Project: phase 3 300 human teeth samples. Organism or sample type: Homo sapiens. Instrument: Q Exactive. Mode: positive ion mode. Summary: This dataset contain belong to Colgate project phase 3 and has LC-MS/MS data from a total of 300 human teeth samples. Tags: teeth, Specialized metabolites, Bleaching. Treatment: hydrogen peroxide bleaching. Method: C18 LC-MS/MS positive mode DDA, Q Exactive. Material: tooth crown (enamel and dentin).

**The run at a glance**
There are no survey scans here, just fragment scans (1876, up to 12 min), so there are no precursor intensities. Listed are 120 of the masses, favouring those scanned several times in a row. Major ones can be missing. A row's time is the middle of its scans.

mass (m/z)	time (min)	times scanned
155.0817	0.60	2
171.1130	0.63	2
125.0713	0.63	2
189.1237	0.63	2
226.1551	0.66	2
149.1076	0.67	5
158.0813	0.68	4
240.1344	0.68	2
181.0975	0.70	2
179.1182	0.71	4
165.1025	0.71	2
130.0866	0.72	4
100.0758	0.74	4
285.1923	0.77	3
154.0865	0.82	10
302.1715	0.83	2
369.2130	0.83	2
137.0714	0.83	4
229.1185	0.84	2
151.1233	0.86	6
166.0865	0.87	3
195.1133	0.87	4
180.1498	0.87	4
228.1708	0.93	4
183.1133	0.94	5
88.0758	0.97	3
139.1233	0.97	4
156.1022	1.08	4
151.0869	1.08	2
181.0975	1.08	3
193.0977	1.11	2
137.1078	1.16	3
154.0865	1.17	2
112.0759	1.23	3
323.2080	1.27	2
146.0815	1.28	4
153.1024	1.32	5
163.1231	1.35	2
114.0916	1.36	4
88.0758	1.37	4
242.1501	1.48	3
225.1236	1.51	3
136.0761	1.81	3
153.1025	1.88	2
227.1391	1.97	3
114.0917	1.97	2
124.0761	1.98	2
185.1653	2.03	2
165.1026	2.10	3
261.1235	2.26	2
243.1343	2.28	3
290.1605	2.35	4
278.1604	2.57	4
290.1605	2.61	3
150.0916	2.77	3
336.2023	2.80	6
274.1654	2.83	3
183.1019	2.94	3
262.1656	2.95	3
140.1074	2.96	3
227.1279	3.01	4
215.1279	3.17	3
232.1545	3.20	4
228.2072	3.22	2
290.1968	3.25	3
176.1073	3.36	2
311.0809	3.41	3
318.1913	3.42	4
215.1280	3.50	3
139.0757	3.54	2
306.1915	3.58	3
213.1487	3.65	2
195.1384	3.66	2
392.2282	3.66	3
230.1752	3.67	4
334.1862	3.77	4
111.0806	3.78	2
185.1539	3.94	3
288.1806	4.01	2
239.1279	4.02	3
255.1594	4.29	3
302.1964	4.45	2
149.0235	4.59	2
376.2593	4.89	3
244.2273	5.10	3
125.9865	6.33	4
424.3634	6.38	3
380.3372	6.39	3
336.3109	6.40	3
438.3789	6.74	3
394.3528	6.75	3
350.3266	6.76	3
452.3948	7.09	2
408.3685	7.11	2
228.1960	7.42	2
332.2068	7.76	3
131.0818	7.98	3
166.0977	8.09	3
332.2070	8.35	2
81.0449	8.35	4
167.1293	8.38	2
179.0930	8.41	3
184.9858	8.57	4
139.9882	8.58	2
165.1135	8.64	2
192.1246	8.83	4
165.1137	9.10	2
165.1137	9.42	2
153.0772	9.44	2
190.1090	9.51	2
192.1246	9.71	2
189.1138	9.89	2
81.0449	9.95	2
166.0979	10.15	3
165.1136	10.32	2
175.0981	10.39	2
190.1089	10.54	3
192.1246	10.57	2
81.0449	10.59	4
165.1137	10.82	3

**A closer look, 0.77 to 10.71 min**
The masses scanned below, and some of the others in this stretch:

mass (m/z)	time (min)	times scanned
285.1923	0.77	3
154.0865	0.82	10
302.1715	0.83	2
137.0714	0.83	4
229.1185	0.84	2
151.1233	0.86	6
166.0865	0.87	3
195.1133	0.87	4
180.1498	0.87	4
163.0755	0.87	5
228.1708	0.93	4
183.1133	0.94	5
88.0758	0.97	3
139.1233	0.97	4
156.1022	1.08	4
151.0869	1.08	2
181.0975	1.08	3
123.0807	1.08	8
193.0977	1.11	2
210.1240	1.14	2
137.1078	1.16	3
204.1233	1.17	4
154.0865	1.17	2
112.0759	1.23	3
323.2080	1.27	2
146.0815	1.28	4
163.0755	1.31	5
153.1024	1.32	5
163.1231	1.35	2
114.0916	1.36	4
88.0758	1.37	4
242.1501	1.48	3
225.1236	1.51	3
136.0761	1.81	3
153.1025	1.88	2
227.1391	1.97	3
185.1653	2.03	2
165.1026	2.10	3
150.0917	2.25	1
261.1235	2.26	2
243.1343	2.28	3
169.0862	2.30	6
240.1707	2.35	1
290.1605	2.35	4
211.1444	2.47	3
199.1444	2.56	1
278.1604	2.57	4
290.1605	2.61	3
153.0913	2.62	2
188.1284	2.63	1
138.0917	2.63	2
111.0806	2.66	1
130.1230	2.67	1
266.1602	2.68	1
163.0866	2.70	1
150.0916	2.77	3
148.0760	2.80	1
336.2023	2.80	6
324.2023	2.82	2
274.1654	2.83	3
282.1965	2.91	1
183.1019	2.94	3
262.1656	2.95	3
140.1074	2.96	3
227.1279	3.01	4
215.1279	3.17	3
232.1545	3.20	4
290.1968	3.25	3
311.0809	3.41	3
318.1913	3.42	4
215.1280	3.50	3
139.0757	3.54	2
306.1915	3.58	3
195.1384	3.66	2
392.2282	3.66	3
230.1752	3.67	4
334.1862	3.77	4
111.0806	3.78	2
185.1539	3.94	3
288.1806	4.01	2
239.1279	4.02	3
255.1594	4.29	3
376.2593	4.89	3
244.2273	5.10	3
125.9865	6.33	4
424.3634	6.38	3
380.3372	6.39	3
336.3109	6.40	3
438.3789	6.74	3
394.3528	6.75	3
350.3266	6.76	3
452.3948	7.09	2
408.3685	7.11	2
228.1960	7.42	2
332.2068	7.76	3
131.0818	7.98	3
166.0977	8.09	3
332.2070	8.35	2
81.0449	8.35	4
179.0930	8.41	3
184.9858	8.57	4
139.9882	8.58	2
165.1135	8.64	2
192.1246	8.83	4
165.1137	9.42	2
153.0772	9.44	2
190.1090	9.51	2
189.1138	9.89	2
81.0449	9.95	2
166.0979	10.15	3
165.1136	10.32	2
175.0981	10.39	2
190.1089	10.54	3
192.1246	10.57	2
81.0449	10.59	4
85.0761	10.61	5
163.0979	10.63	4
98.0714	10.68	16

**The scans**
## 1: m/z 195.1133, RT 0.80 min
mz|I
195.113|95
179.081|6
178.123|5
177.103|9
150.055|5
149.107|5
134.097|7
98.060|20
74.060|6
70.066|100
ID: Composition C10H15N2O2+; not identified further. Estimated probability 0.99.
Annotated peaks: 195.113 C10H15N2O2+ (precursor); 179.081 C9H11N2O2+ loss of CH4; 177.103 C10H13N2O+ loss of H2O; 150.055 C8H8NO2+ loss of C2H7N; 149.107 C9H13N2+ loss of CH2O2; 134.097 C9H12N+ loss of CH3NO2; 98.060 C5H8NO+ loss of C5H7NO; 74.060 C3H8NO+; 70.066 C4H8N+

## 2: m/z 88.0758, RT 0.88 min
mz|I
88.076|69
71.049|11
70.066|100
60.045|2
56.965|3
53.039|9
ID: Likely formula C4H9NO ([M+H]+, ion C4H10NO+). Estimated probability 0.86.
Candidates for C4H9NO [M+H]+, with the chance of each: 3-aminobut-3-en-2-ol, C=C(N)C(C)O, p=0.12; 1-aminobut-3-en-1-ol, C=CCC(N)O, p=0.04; 2-methylazetidin-2-ol, CC1(O)CCN1, p=0.04; something else, p=0.80
Annotated peaks: 88.076 C4H10NO+ (precursor); 71.049 C4H7O+ loss of NH3; 70.066 C4H8N+ loss of H2O; 53.039 C4H5+ loss of H2O + NH3

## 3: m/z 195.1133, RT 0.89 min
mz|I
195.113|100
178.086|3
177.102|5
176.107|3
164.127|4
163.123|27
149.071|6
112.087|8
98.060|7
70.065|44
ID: Likely formula C10H14N2O2 ([M+H]+, ion C10H15N2O2+). Estimated probability 0.88.
Candidates for C10H14N2O2 [M+H]+, with the chance of each: O=C1C2CCCN2C(=O)C2CCCN12, p=0.47; C=CCC1NC(=O)C2CCCN2C1=O, p=0.04; O=C1NC2(CCC2)C(=O)N2CCCC12, p=0.03; something else, p=0.46
Annotated peaks: 195.113 C10H15N2O2+ (precursor); 178.086 C10H12NO2+ loss of NH3; 177.102 C10H13N2O+ loss of H2O; 149.071 C8H9N2O+ loss of C2H6O; 98.060 C5H8NO+ loss of C5H7NO; 70.065 C4H8N+

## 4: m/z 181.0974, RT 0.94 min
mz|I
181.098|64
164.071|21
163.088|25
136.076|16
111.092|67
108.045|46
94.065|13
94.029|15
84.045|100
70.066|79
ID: Composition C9H13N2O2+; not identified further. Estimated probability 1.00.
Annotated peaks: 181.098 C9H13N2O2+ (precursor); 164.071 C9H10NO2+ loss of NH3; 163.088 C9H11N2O+ loss of H2O; 136.076 C8H10NO+ loss of CH3NO; 111.092 C6H11N2+ loss of C3H2O2; 108.045 C6H6NO+ loss of C3H7NO; 94.065 C6H8N+ loss of C3H5NO2; 94.029 C5H4NO+ loss of C4H9NO; 84.045 C4H6NO+ loss of C5H7NO; 70.066 C4H8N+

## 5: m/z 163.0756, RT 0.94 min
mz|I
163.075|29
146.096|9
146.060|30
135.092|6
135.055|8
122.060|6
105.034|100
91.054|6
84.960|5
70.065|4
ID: Composition C10H11O2+; not identified further. Possibly formed in the source. Estimated probability 1.00.
Annotated peaks: 163.075 C10H11O2+ (precursor); 105.034 C7H5O+ loss of C3H6O; 91.054 C7H7+ loss of C3H4O2

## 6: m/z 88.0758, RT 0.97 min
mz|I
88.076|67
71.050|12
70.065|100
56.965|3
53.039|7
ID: Likely formula C4H9NO ([M+H]+, ion C4H10NO+). Estimated probability 0.87.
Candidates for C4H9NO [M+H]+, with the chance of each: 3-aminobut-3-en-2-ol, C=C(N)C(C)O, p=0.12; 1-aminobut-3-en-1-ol, C=CCC(N)O, p=0.04; 2-methylazetidin-2-ol, CC1(O)CCN1, p=0.04; something else, p=0.80
Annotated peaks: 88.076 C4H10NO+ (precursor); 71.050 C4H7O+ loss of NH3; 70.065 C4H8N+ loss of H2O; 53.039 C4H5+ loss of H2O + NH3

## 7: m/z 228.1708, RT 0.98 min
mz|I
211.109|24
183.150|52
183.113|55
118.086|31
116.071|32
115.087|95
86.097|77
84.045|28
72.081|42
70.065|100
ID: Composition C11H22N3O2+; not identified further. Estimated probability 0.97.
Annotated peaks: 183.150 C10H19N2O+ loss of CH3NO; 183.113 C9H15N2O2+ loss of C2H7N; 118.086 C5H12NO2+; 116.071 C5H10NO2+; 115.087 C5H11N2O+; 86.097 C5H12N+; 84.045 C4H6NO+; 72.081 C4H10N+; 70.065 C4H8N+

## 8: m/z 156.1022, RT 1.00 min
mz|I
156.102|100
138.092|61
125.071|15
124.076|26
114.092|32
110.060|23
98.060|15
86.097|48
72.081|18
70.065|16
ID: Composition C8H14NO2+; not identified further. Estimated probability 1.00.
Annotated peaks: 156.102 C8H14NO2+ (precursor); 138.092 C8H12NO+ loss of H2O; 124.076 C7H10NO+ loss of CH4O; 114.092 C6H12NO+ loss of C2H2O; 110.060 C6H8NO+ loss of C2H6O; 98.060 C5H8NO+ loss of C3H6O; 86.097 C5H12N+ loss of C3H2O2; 72.081 C4H10N+ loss of C4H4O2; 70.065 C4H8N+ loss of C4H6O2

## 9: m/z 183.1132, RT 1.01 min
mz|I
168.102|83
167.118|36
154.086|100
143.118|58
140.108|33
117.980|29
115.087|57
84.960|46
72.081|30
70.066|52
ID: Ion formula probably C9H15N2O2+. Estimated probability 0.67.
Annotated peaks: 154.086 C8H12NO2+ loss of CH3N; 140.108 C8H14NO+ loss of HNCO; 115.087 C5H11N2O+ loss of C4H4O; 72.081 C4H10N+; 70.066 C4H8N+

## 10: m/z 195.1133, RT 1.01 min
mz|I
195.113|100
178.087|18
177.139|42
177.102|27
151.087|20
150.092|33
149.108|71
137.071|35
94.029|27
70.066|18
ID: Composition C10H15N2O2+; not identified further. Estimated probability 0.91.
Annotated peaks: 195.113 C10H15N2O2+ (precursor); 178.087 C10H12NO2+ loss of NH3; 177.102 C10H13N2O+ loss of H2O; 151.087 C8H11N2O+ loss of C2H4O; 150.092 C9H12NO+ loss of CH3NO; 149.108 C9H13N2+ loss of CH2O2; 137.071 C7H9N2O+ loss of C3H6O; 94.029 C5H4NO+; 70.066 C4H8N+

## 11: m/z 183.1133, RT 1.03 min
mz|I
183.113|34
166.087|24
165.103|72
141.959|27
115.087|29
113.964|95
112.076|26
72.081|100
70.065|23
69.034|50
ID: Composition C9H15N2O2+; not identified further. Estimated probability 0.99.
Annotated peaks: 183.113 C9H15N2O2+ (precursor); 166.087 C9H12NO2+ loss of NH3; 165.103 C9H13N2O+ loss of H2O; 115.087 C5H11N2O+ loss of C4H4O; 112.076 C6H10NO+ loss of C3H5NO; 72.081 C4H10N+; 70.065 C4H8N+; 69.034 C4H5O+

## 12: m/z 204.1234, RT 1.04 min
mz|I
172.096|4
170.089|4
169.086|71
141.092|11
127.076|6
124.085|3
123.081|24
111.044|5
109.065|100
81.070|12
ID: Composition C9H18NO4+; not identified further. Estimated probability 1.00. Class: Lactones.
Annotated peaks: 169.086 C9H13O3+ loss of H2O + NH3; 141.092 C8H13O2+ loss of CH5NO2; 127.076 C7H11O2+ loss of C2H7NO2; 123.081 C8H11O+; 111.044 C6H7O2+; 109.065 C7H9O+; 81.070 C6H9+

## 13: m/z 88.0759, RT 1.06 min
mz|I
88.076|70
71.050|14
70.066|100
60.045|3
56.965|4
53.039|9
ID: Likely formula C4H9NO ([M+H]+, ion C4H10NO+). Estimated probability 0.86.
Candidates for C4H9NO [M+H]+, with the chance of each: 3-aminobut-3-en-2-ol, C=C(N)C(C)O, p=0.12; 1-aminobut-3-en-1-ol, C=CCC(N)O, p=0.04; 2-methylazetidin-2-ol, CC1(O)CCN1, p=0.04; something else, p=0.80
Annotated peaks: 88.076 C4H10NO+ (precursor); 71.050 C4H7O+ loss of NH3; 70.066 C4H8N+ loss of H2O; 53.039 C4H5+ loss of H2O + NH3

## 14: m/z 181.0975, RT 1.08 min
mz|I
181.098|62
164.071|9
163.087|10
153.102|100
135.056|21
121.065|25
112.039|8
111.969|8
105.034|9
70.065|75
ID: Composition C9H13N2O2+; not identified further. Estimated probability 0.99.
Annotated peaks: 181.098 C9H13N2O2+ (precursor); 164.071 C9H10NO2+ loss of NH3; 163.087 C9H11N2O+ loss of H2O; 153.102 C8H13N2O+ loss of CO; 135.056 C7H7N2O+ loss of C2H6O; 121.065 C8H9O+ loss of CH4N2O; 112.039 C5H6NO2+ loss of C4H7N; 105.034 C7H5O+ loss of C2H8N2O; 70.065 C4H8N+

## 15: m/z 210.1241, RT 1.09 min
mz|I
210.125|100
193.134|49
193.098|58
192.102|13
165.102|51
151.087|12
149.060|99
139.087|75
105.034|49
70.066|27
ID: Composition C10H16N3O2+; not identified further. Estimated probability 0.97.
Annotated peaks: 210.125 C10H16N3O2+ (precursor); 193.098 C10H13N2O2+ loss of NH3; 165.102 C9H13N2O+ loss of CH3NO; 151.087 C8H11N2O+ loss of C2H5NO; 149.060 C9H9O2+ loss of CH7N3; 139.087 C7H11N2O+ loss of C3H5NO; 105.034 C7H5O+; 70.066 C4H8N+

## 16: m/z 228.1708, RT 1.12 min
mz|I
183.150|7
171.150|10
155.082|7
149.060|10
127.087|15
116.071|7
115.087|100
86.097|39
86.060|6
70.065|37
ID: Composition C11H22N3O2+; not identified further. Estimated probability 0.97.
Annotated peaks: 183.150 C10H19N2O+ loss of CH3NO; 171.150 C9H19N2O+ loss of C2H3NO; 155.082 C7H11N2O2+ loss of C4H11N; 127.087 C6H11N2O+; 116.071 C5H10NO2+; 115.087 C5H11N2O+; 86.097 C5H12N+; 86.060 C4H8NO+; 70.065 C4H8N+

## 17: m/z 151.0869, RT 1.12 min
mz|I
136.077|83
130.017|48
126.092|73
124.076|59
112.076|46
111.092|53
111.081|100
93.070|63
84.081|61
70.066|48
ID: Composition C8H11N2O+; not identified further. Estimated probability 0.97.
Candidates for C8H12N2O2 [M+H-H2O]+, with the chance of each: Hexamethylene diisocyanate, O=C=NCCCCCCN=C=O, p=0.23; something else, p=0.77
Annotated peaks: 124.076 C7H10NO+ loss of HCN; 112.076 C6H10NO+ loss of C2HN; 111.081 C7H11O+ loss of CN2; 93.070 C7H9+ loss of CH2N2O; 84.081 C5H10N+ loss of C3HNO; 70.066 C4H8N+ loss of C4H3NO

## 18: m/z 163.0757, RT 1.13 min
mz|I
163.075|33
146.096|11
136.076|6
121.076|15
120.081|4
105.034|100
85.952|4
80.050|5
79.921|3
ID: Likely formula C10H10O2 ([M+H]+, ion C10H11O2+). Estimated probability 0.97.
Candidates for C10H10O2 [M+H]+, with the chance of each: Allyl benzoate, C=CCOC(=O)c1ccccc1, p=0.29; Benzoylacetone, CC(=O)CC(=O)c1ccccc1, p=0.14; 1-(7-methoxycyclohepta-1,3,4,6-tetraen-1-yl)ethanone, COC1=CC=C=CC=C1C(C)=O, p=0.11; something else, p=0.46
Annotated peaks: 163.075 C10H11O2+ (precursor); 105.034 C7H5O+ loss of C3H6O

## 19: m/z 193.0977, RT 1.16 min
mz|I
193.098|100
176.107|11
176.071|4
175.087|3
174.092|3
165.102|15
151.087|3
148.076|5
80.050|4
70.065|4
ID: Composition C10H13N2O2+; not identified further. Estimated probability 0.90.
Annotated peaks: 193.098 C10H13N2O2+ (precursor); 176.071 C10H10NO2+ loss of NH3; 175.087 C10H11N2O+ loss of H2O; 165.102 C9H13N2O+ loss of CO; 151.087 C8H11N2O+ loss of C2H2O; 148.076 C9H10NO+ loss of CH3NO; 80.050 C5H6N+; 70.065 C4H8N+

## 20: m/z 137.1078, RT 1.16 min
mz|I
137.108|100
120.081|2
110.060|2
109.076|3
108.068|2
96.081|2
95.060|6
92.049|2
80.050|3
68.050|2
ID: Composition C8H13N2+; not identified further. Estimated probability 1.00.
Annotated peaks: 137.108 C8H13N2+ (precursor); 120.081 C8H10N+ loss of NH3; 109.076 C6H9N2+ loss of C2H4; 108.068 C6H8N2+•; 96.081 C6H10N+ loss of C2H3N; 95.060 C5H7N2+ loss of C3H6; 92.049 C6H6N+ loss of C2H7N; 80.050 C5H6N+ loss of C3H7N; 68.050 C4H6N+ loss of C4H7N

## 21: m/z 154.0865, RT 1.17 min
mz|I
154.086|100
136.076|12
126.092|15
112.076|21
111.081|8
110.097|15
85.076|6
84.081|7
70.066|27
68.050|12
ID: Composition C8H12NO2+; not identified further. Estimated probability 0.99.
Annotated peaks: 154.086 C8H12NO2+ (precursor); 136.076 C8H10NO+ loss of H2O; 126.092 C7H12NO+ loss of CO; 112.076 C6H10NO+ loss of C2H2O; 111.081 C7H11O+ loss of HNCO; 110.097 C7H12N+ loss of CO2; 84.081 C5H10N+ loss of C3H2O2; 70.066 C4H8N+ loss of C4H4O2; 68.050 C4H6N+ loss of C4H6O2

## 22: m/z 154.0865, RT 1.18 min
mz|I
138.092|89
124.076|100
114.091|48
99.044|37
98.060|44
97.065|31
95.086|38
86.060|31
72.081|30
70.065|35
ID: Composition C8H12NO2+; not identified further. Estimated probability 0.91.
Annotated peaks: 124.076 C7H10NO+ loss of CH2O; 99.044 C5H7O2+ loss of C3H5N; 98.060 C5H8NO+ loss of C3H4O; 97.065 C6H9O+ loss of C2H3NO; 95.086 C7H11+ loss of CHNO2; 86.060 C4H8NO+ loss of C4H4O; 72.081 C4H10N+ loss of C4H2O2; 70.065 C4H8N+ loss of C4H4O2

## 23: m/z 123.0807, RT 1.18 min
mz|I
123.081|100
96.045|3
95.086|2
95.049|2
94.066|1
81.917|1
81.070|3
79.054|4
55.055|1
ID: Composition C8H11O+; not identified further. Estimated probability 0.97.
Candidates, with the chance of each: 1-methylbicyclo[3.2.0]hept-2-en-6-one, CC12C=CCC1C(=O)C2 as [M+H]+, p=0.05; 2-(2-bicyclo[3.1.0]hexanylidene)acetaldehyde, O=CC=C1CCC2CC12 as [M+H]+, p=0.05; 3-[(1R,2R)-2-ethenylcyclopropyl]prop-2-enal, C=CC1CC1C=CC=O as [M+H]+, p=0.05; (1-hydroxycyclohexyl)acetic acid, O=C(O)CC1(O)CCCCC1 as [M+H-2H2O]+, p=0.03; something else, p=0.82
Annotated peaks: 123.081 C8H11O+ (precursor); 95.086 C7H11+ loss of CO; 95.049 C6H7O+ loss of C2H4; 81.070 C6H9+ loss of C2H2O; 79.054 C6H7+ loss of C2H4O; 55.055 C4H7+ loss of C4H4O

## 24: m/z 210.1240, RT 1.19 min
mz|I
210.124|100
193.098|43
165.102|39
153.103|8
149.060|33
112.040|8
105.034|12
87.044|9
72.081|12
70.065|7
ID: Composition C10H16N3O2+; not identified further. Estimated probability 0.97.
Annotated peaks: 210.124 C10H16N3O2+ (precursor); 193.098 C10H13N2O2+ loss of NH3; 165.102 C9H13N2O+ loss of CH3NO; 153.103 C8H13N2O+ loss of C2H3NO; 149.060 C9H9O2+ loss of CH7N3; 112.040 C5H6NO2+ loss of C5H10N2; 105.034 C7H5O+; 87.044 C4H7O2+; 72.081 C4H10N+; 70.065 C4H8N+

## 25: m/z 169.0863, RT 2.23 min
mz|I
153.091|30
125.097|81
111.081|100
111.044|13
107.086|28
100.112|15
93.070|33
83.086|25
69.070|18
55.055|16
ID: Composition C9H13O3+; not identified further. Estimated probability 0.99.
Annotated peaks: 125.097 C8H13O+ loss of CO2; 111.081 C7H11O+ loss of C2H2O2; 111.044 C6H7O2+ loss of C3H6O; 107.086 C8H11+ loss of CH2O3; 93.070 C7H9+ loss of C2H4O3; 83.086 C6H11+ loss of C3H2O3; 69.070 C5H9+; 55.055 C4H7+

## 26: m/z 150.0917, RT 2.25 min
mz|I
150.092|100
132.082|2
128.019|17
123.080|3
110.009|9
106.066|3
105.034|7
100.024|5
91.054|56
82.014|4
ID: Composition C9H12NO+; not identified further. Estimated probability 0.97. Class: Benzene and substituted derivatives.
Annotated peaks: 150.092 C9H12NO+ (precursor); 123.080 C8H11O+ loss of HCN; 106.066 C7H8N+ loss of C2H4O; 105.034 C7H5O+ loss of C2H7N; 91.054 C7H7+ loss of C2H5NO

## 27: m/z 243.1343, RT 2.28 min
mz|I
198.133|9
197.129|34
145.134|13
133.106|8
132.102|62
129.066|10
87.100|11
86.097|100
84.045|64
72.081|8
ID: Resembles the [M+H]+ spectrum of Pyroglutamylvaline (CC(C)C(NC(=O)C1CCC(=O)N1)C(=O)O, m/z 229.1183); the precursor differs by +CH2. Formula C11H18N2O4, [M+H]+. The formula is firmer than the structure.
Annotated peaks: 197.129 C10H17N2O2+ loss of CH2O2; 132.102 C6H14NO2+; 129.066 C5H9N2O2+; 86.097 C5H12N+; 84.045 C4H6NO+; 72.081 C4H10N+

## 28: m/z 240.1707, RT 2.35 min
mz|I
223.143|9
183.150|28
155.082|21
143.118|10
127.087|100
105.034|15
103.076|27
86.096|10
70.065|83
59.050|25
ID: Composition C12H22N3O2+; not identified further. Estimated probability 0.99. Class: Carboxylic acids and derivatives.
Annotated peaks: 183.150 C10H19N2O+ loss of C2H3NO; 155.082 C7H11N2O2+ loss of C5H11N; 143.118 C7H15N2O+ loss of C5H7NO; 127.087 C6H11N2O+; 105.034 C7H5O+; 103.076 C5H11O2+; 86.096 C5H12N+; 70.065 C4H8N+; 59.050 C3H7O+

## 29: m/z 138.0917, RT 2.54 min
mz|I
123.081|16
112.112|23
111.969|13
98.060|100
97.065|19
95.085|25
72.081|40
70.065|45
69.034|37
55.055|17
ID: Composition C8H12NO+; not identified further. Estimated probability 0.97.
Annotated peaks: 98.060 C5H8NO+ loss of C3H4; 97.065 C6H9O+ loss of C2H3N; 95.085 C7H11+ loss of HNCO; 72.081 C4H10N+ loss of C4H2O; 70.065 C4H8N+ loss of C4H4O; 69.034 C4H5O+ loss of C4H7N; 55.055 C4H7+ loss of C4H5NO

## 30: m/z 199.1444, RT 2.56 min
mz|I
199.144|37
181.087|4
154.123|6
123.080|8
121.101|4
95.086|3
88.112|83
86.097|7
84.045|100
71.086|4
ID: Composition C10H19N2O2+; not identified further. Estimated probability 0.99. Class: Carboxylic acids and derivatives.
Annotated peaks: 199.144 C10H19N2O2+ (precursor); 154.123 C9H16NO+ loss of CH3NO; 123.080 C8H11O+ loss of C2H8N2O; 88.112 C5H14N+; 86.097 C5H12N+; 84.045 C4H6NO+

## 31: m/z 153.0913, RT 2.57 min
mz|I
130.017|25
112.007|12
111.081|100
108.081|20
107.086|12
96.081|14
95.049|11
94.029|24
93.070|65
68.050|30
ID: Composition C9H13O2+; not identified further. Estimated probability 0.99.
Annotated peaks: 111.081 C7H11O+ loss of C2H2O; 107.086 C8H11+ loss of CH2O2; 95.049 C6H7O+ loss of C3H6O; 93.070 C7H9+ loss of C2H4O2

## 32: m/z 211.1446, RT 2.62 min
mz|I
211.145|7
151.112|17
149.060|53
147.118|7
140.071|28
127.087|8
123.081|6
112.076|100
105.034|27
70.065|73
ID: Likely formula C11H18N2O2 ([M+H]+, ion C11H19N2O2+). Estimated probability 0.97. Class: Carboxylic acids and derivatives.
Annotated peaks: 211.145 C11H19N2O2+ (precursor); 151.112 C10H15O+ loss of CH4N2O; 140.071 C7H10NO2+ loss of C4H9N; 127.087 C6H11N2O+ loss of C5H8O; 123.081 C8H11O+ loss of C3H8N2O; 112.076 C6H10NO+ loss of C5H9NO; 105.034 C7H5O+; 70.065 C4H8N+

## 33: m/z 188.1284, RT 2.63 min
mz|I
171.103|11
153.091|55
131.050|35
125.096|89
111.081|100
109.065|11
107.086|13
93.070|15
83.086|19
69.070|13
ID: Likely formula C9H14O3 ([M+NH4]+, ion C9H18NO3+). Estimated probability 0.93. Class: Lactones.
Candidates for C9H14O3 [M+NH4]+, with the chance of each: 5-acetyl-4,4,5-trimethyloxolan-2-one, CC(=O)C1(C)OC(=O)CC1(C)C, p=0.06; 7-acetyl-7-methyloxepan-2-one, CC(=O)C1(C)CCCCC(=O)O1, p=0.04; something else, p=0.90
Annotated peaks: 171.103 C9H15O3+ loss of NH3; 153.091 C9H13O2+ loss of H2O + NH3; 125.096 C8H13O+ loss of CH5NO2; 111.081 C7H11O+ loss of C2H7NO2; 109.065 C7H9O+; 107.086 C8H11+; 93.070 C7H9+; 83.086 C6H11+; 69.070 C5H9+

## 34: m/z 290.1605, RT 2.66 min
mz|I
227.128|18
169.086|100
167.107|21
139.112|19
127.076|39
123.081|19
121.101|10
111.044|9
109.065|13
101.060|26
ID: Likely formula C13H20O6 ([M+NH4]+, ion C13H24NO6+). Estimated probability 0.90.
Candidates for C13H20O6 [M+NH4]+, with the chance of each: 6,8-dioxotridecanedioic acid, O=C(O)CCCCC(=O)CC(=O)CCCCC(=O)O, p=0.05; CCC1CC(=O)OC(C)CC(=O)OC(C)CC(=O)O1, p=0.03; CC(C)(CC(=O)CC(=O)CC(C)(C)C(=O)O)C(=O)O (in silico), p=0.03; something else, p=0.89
Annotated peaks: 227.128 C12H19O4+ loss of CH5NO2; 169.086 C9H13O3+; 167.107 C10H15O2+; 139.112 C9H15O+; 127.076 C7H11O2+; 123.081 C8H11O+; 121.101 C9H13+; 111.044 C6H7O2+; 109.065 C7H9O+; 101.060 C5H9O2+

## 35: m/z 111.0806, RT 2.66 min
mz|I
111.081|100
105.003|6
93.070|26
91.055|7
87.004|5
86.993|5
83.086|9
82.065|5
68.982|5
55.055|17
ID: Composition C7H11O+; not identified further. Estimated probability 0.99.
Annotated peaks: 111.081 C7H11O+ (precursor); 93.070 C7H9+ loss of H2O; 83.086 C6H11+ loss of CO; 55.055 C4H7+ loss of C3H4O

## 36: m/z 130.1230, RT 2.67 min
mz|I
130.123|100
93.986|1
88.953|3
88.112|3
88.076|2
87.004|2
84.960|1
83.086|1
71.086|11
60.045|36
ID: Likely formula C7H15NO ([M+H]+, ion C7H16NO+). Estimated probability 0.96.
Candidates for C7H15NO [M+H]+, with the chance of each: N-pentylacetamide, CCCCCNC(C)=O, p=0.07; N-(3-Methylbutyl)acetamide, CC(=O)NCCC(C)C, p=0.04; something else, p=0.89
Annotated peaks: 130.123 C7H16NO+ (precursor); 88.112 C5H14N+ loss of C2H2O; 88.076 C4H10NO+ loss of C3H6; 71.086 C5H11+ loss of C2H5NO; 60.045 C2H6NO+ loss of C5H10

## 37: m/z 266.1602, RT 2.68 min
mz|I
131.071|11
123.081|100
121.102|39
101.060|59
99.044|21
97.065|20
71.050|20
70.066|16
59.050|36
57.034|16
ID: Likely formula C11H20O6 ([M+NH4]+, ion C11H24NO6+). Estimated probability 0.93.
Annotated peaks: 131.071 C6H11O3+; 123.081 C8H11O+; 121.102 C9H13+; 101.060 C5H9O2+; 99.044 C5H7O2+; 97.065 C6H9O+; 71.050 C4H7O+; 59.050 C3H7O+; 57.034 C3H5O+

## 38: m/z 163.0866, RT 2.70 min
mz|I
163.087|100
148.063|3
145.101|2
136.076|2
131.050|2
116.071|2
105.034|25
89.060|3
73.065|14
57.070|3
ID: Likely formula C9H10N2O ([M+H]+, ion C9H11N2O+). Estimated probability 0.82.
Annotated peaks: 163.087 C9H11N2O+ (precursor); 148.063 C8H8N2O+•; 136.076 C8H10NO+ loss of HCN; 105.034 C7H5O+ loss of C2H6N2

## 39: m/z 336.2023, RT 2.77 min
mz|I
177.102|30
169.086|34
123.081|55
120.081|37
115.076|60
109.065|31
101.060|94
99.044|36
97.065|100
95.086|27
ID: Composition C15H30NO7+; not identified further. Estimated probability 0.98.
Annotated peaks: 169.086 C9H13O3+; 123.081 C8H11O+; 115.076 C6H11O2+; 109.065 C7H9O+; 101.060 C5H9O2+; 99.044 C5H7O2+; 97.065 C6H9O+; 95.086 C7H11+

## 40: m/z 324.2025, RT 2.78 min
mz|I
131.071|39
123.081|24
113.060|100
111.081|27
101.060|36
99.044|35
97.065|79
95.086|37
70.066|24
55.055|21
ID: Composition C14H30NO7+; not identified further. Estimated probability 0.98.
Annotated peaks: 131.071 C6H11O3+; 123.081 C8H11O+; 113.060 C6H9O2+; 111.081 C7H11O+; 101.060 C5H9O2+; 99.044 C5H7O2+; 97.065 C6H9O+; 95.086 C7H11+; 55.055 C4H7+

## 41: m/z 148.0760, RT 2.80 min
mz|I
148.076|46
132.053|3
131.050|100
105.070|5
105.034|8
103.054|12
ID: Composition C9H10NO+; not identified further. Estimated probability 1.00. Class: Cinnamic acids and derivatives.
Annotated peaks: 148.076 C9H10NO+ (precursor); 131.050 C9H7O+ loss of NH3; 105.070 C8H9+ loss of HNCO; 105.034 C7H5O+ loss of C2H5N; 103.054 C8H7+ loss of CH3NO

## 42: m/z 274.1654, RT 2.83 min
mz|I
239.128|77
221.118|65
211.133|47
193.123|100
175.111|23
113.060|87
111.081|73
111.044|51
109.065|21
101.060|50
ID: Composition C13H24NO5+; not identified further. Estimated probability 1.00.
Annotated peaks: 239.128 C13H19O4+ loss of H2O + NH3; 221.118 C13H17O3+ loss of 2 H2O + NH3; 211.133 C12H19O3+ loss of CH5NO2; 193.123 C12H17O2+; 175.111 C12H15O+; 113.060 C6H9O2+; 111.081 C7H11O+; 111.044 C6H7O2+; 109.065 C7H9O+; 101.060 C5H9O2+

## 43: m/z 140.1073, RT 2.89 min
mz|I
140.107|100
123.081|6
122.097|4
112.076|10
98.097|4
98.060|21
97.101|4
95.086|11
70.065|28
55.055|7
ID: Composition C8H14NO+; not identified further. Estimated probability 1.00.
Annotated peaks: 140.107 C8H14NO+ (precursor); 123.081 C8H11O+ loss of NH3; 122.097 C8H12N+ loss of H2O; 112.076 C6H10NO+ loss of C2H4; 98.097 C6H12N+ loss of C2H2O; 98.060 C5H8NO+ loss of C3H6; 97.101 C7H13+ loss of HNCO; 95.086 C7H11+ loss of CH3NO; 70.065 C4H8N+ loss of C4H6O; 55.055 C4H7+ loss of C4H7NO

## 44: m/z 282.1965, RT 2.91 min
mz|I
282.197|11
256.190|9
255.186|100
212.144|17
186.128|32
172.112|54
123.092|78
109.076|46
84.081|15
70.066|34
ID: Composition C18H24N3+; not identified further. Estimated probability 0.96.
Annotated peaks: 282.197 C18H24N3+ (precursor); 255.186 C17H23N2+ loss of HCN; 212.144 C15H18N+ loss of C3H6N2; 186.128 C13H16N+ loss of C5H8N2; 172.112 C12H14N+; 123.092 C7H11N2+; 109.076 C6H9N2+; 84.081 C5H10N+; 70.066 C4H8N+

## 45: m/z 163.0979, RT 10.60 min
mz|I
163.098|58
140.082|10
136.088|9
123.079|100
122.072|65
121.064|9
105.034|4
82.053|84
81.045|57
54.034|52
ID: Composition C8H11N4+; not identified further. Estimated probability 1.00.
Annotated peaks: 163.098 C8H11N4+ (precursor); 136.088 C7H10N3+ loss of HCN; 123.079 C6H9N3+•; 122.072 C6H8N3+ loss of C2H3N; 81.045 C4H5N2+ loss of C4H6N2; 54.034 C3H4N+

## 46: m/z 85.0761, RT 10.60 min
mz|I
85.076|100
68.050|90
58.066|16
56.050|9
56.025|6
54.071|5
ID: Composition C4H9N2+; not identified further. Estimated probability 1.00.
Annotated peaks: 85.076 C4H9N2+ (precursor); 68.050 C4H6N+ loss of NH3; 58.066 C3H8N+ loss of HCN; 56.050 C3H6N+ loss of CH3N

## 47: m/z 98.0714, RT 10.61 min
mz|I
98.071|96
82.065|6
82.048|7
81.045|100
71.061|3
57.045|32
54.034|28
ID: Composition C4H8N3+; not identified further. Estimated probability 1.00.
Annotated peaks: 98.071 C4H8N3+ (precursor); 81.045 C4H5N2+ loss of NH3; 57.045 C2H5N2+ loss of C2H3N; 54.034 C3H4N+ loss of CH4N2

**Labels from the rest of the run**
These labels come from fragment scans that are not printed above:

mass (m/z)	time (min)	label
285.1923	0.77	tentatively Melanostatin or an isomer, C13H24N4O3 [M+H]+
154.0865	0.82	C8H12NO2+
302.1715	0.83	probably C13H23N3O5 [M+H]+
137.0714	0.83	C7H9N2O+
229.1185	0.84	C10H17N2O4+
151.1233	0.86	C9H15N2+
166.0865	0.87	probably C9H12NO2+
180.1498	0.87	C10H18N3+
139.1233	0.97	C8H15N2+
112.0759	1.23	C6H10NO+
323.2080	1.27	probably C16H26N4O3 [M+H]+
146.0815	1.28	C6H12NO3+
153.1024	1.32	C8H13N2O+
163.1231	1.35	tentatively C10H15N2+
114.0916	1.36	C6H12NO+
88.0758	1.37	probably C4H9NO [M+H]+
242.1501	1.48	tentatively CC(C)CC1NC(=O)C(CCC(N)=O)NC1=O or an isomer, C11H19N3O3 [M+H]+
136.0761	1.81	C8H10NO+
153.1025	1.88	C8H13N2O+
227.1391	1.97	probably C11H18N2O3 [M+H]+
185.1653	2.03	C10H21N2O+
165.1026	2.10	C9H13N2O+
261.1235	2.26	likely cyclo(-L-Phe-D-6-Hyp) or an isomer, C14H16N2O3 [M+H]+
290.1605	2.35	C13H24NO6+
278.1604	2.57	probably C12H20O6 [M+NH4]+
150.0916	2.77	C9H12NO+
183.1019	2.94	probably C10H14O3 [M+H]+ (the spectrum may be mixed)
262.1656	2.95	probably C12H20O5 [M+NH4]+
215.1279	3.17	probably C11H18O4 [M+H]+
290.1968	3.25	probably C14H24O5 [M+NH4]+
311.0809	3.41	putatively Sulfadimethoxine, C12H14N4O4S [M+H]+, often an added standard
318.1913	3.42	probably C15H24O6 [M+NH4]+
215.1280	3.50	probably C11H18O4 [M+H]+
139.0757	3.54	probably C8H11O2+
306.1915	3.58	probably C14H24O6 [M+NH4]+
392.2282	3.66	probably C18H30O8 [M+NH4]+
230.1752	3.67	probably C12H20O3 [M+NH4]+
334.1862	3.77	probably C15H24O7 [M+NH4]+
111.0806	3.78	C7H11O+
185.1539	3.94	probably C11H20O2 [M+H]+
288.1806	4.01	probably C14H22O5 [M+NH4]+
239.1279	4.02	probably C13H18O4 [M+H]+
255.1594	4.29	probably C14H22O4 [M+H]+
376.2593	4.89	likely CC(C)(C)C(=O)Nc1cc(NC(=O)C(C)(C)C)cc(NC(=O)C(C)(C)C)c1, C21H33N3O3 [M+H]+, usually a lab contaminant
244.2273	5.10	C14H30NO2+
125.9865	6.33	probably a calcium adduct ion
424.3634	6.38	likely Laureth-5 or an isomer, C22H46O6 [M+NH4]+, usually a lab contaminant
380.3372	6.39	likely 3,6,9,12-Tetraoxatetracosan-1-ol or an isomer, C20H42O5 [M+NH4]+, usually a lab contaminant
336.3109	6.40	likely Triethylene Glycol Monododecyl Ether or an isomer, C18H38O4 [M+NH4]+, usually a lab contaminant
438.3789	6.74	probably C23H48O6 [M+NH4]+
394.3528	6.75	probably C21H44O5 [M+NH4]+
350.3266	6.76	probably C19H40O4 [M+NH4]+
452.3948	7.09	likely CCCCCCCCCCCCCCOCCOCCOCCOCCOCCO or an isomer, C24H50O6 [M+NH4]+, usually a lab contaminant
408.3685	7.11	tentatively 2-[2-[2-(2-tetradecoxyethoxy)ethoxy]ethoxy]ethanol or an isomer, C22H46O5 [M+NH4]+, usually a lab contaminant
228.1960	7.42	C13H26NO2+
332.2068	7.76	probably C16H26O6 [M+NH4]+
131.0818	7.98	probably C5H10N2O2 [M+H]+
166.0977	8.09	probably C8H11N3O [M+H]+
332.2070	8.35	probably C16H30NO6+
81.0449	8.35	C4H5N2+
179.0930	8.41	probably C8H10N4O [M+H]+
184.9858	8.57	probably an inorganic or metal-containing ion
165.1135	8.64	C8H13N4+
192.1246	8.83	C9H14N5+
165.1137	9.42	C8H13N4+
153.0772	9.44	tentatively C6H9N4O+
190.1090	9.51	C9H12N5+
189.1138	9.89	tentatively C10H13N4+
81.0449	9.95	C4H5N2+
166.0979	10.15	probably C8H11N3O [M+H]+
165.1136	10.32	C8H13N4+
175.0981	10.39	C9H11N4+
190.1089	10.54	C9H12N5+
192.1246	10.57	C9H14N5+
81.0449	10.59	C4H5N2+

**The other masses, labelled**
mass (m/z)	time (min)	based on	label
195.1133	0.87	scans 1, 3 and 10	probably C10H14N2O2 [M+H]+
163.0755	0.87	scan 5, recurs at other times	C10H11O2+ (perhaps background, or a peak's tail)
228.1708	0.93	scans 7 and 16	C11H22N3O2+
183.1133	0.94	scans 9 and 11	tentatively C9H15N2O2+
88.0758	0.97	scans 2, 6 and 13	probably C4H9NO [M+H]+
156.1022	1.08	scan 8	C8H14NO2+
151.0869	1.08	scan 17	C8H11N2O+
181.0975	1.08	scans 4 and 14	C9H13N2O2+
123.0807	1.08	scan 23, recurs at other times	C8H11O+ (perhaps background, or a peak's tail)
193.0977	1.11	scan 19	C10H13N2O2+
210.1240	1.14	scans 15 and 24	C10H16N3O2+
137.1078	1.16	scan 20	C8H13N2+
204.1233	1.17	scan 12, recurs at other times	C9H18NO4+ (perhaps background, or a peak's tail)
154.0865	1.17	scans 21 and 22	C8H12NO2+
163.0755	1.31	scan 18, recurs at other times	probably C10H10O2 [M+H]+ (perhaps background, or a peak's tail)
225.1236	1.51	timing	probably [M+H-NH3]+ of the molecule that gives 242.1501 (tentatively CC(C)CC1NC(=O)C(CCC(N)=O)NC1=O or an isomer)
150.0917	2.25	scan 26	C9H12NO+
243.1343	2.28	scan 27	probably C11H18N2O4 [M+H]+
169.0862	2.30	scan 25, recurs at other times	C9H13O3+ (perhaps background, or a peak's tail)
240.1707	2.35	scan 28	C12H22N3O2+
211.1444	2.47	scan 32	probably C11H18N2O2 [M+H]+
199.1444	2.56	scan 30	C10H19N2O2+
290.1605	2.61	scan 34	probably C13H20O6 [M+NH4]+
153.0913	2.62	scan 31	C9H13O2+
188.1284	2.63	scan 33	probably C9H14O3 [M+NH4]+
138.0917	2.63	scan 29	C8H12NO+
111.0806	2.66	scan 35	C7H11O+
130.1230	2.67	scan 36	probably C7H15NO [M+H]+
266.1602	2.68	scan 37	probably C11H20O6 [M+NH4]+
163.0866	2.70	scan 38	probably C9H10N2O [M+H]+
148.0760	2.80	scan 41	C9H10NO+
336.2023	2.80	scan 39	C15H30NO7+
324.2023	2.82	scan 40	C14H30NO7+
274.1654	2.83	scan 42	C13H24NO5+
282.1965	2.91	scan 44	C18H24N3+
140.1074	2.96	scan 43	C8H14NO+
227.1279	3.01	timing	probably [M+H-H2O]+ of the molecule that gives 262.1656 (C12H20O5)
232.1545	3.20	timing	probably [M+NH4]+ of the molecule that gives 215.1279 (C11H18O4)
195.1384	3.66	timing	probably [M+H-H2O]+ of the molecule that gives 230.1752 (C12H20O3)
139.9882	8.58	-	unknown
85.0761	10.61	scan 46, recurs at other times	C4H9N2+ (perhaps background, or a peak's tail)
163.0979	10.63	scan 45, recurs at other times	C8H11N4+ (perhaps background, or a peak's tail)
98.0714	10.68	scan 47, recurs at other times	C4H8N3+ (perhaps background, or a peak's tail)

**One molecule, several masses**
- At 1.48 min, 2 masses probably come from one molecule, tentatively CC(C)CC1NC(=O)C(CCC(N)=O)NC1=O or an isomer (C11H19N3O3): 242.1501 [M+H]+ and 225.1236 [M+H-NH3]+.
- At 2.95 min, 2 masses probably come from one molecule, C12H20O5: 262.1656 [M+NH4]+ and 227.1279 [M+H-H2O]+.
- At 3.17 min, 2 masses probably come from one molecule, C11H18O4: 215.1279 [M+H]+ and 232.1545 [M+NH4]+.
- At 3.67 min, 2 masses probably come from one molecule, C12H20O3: 230.1752 [M+NH4]+ and 195.1384 [M+H-H2O]+.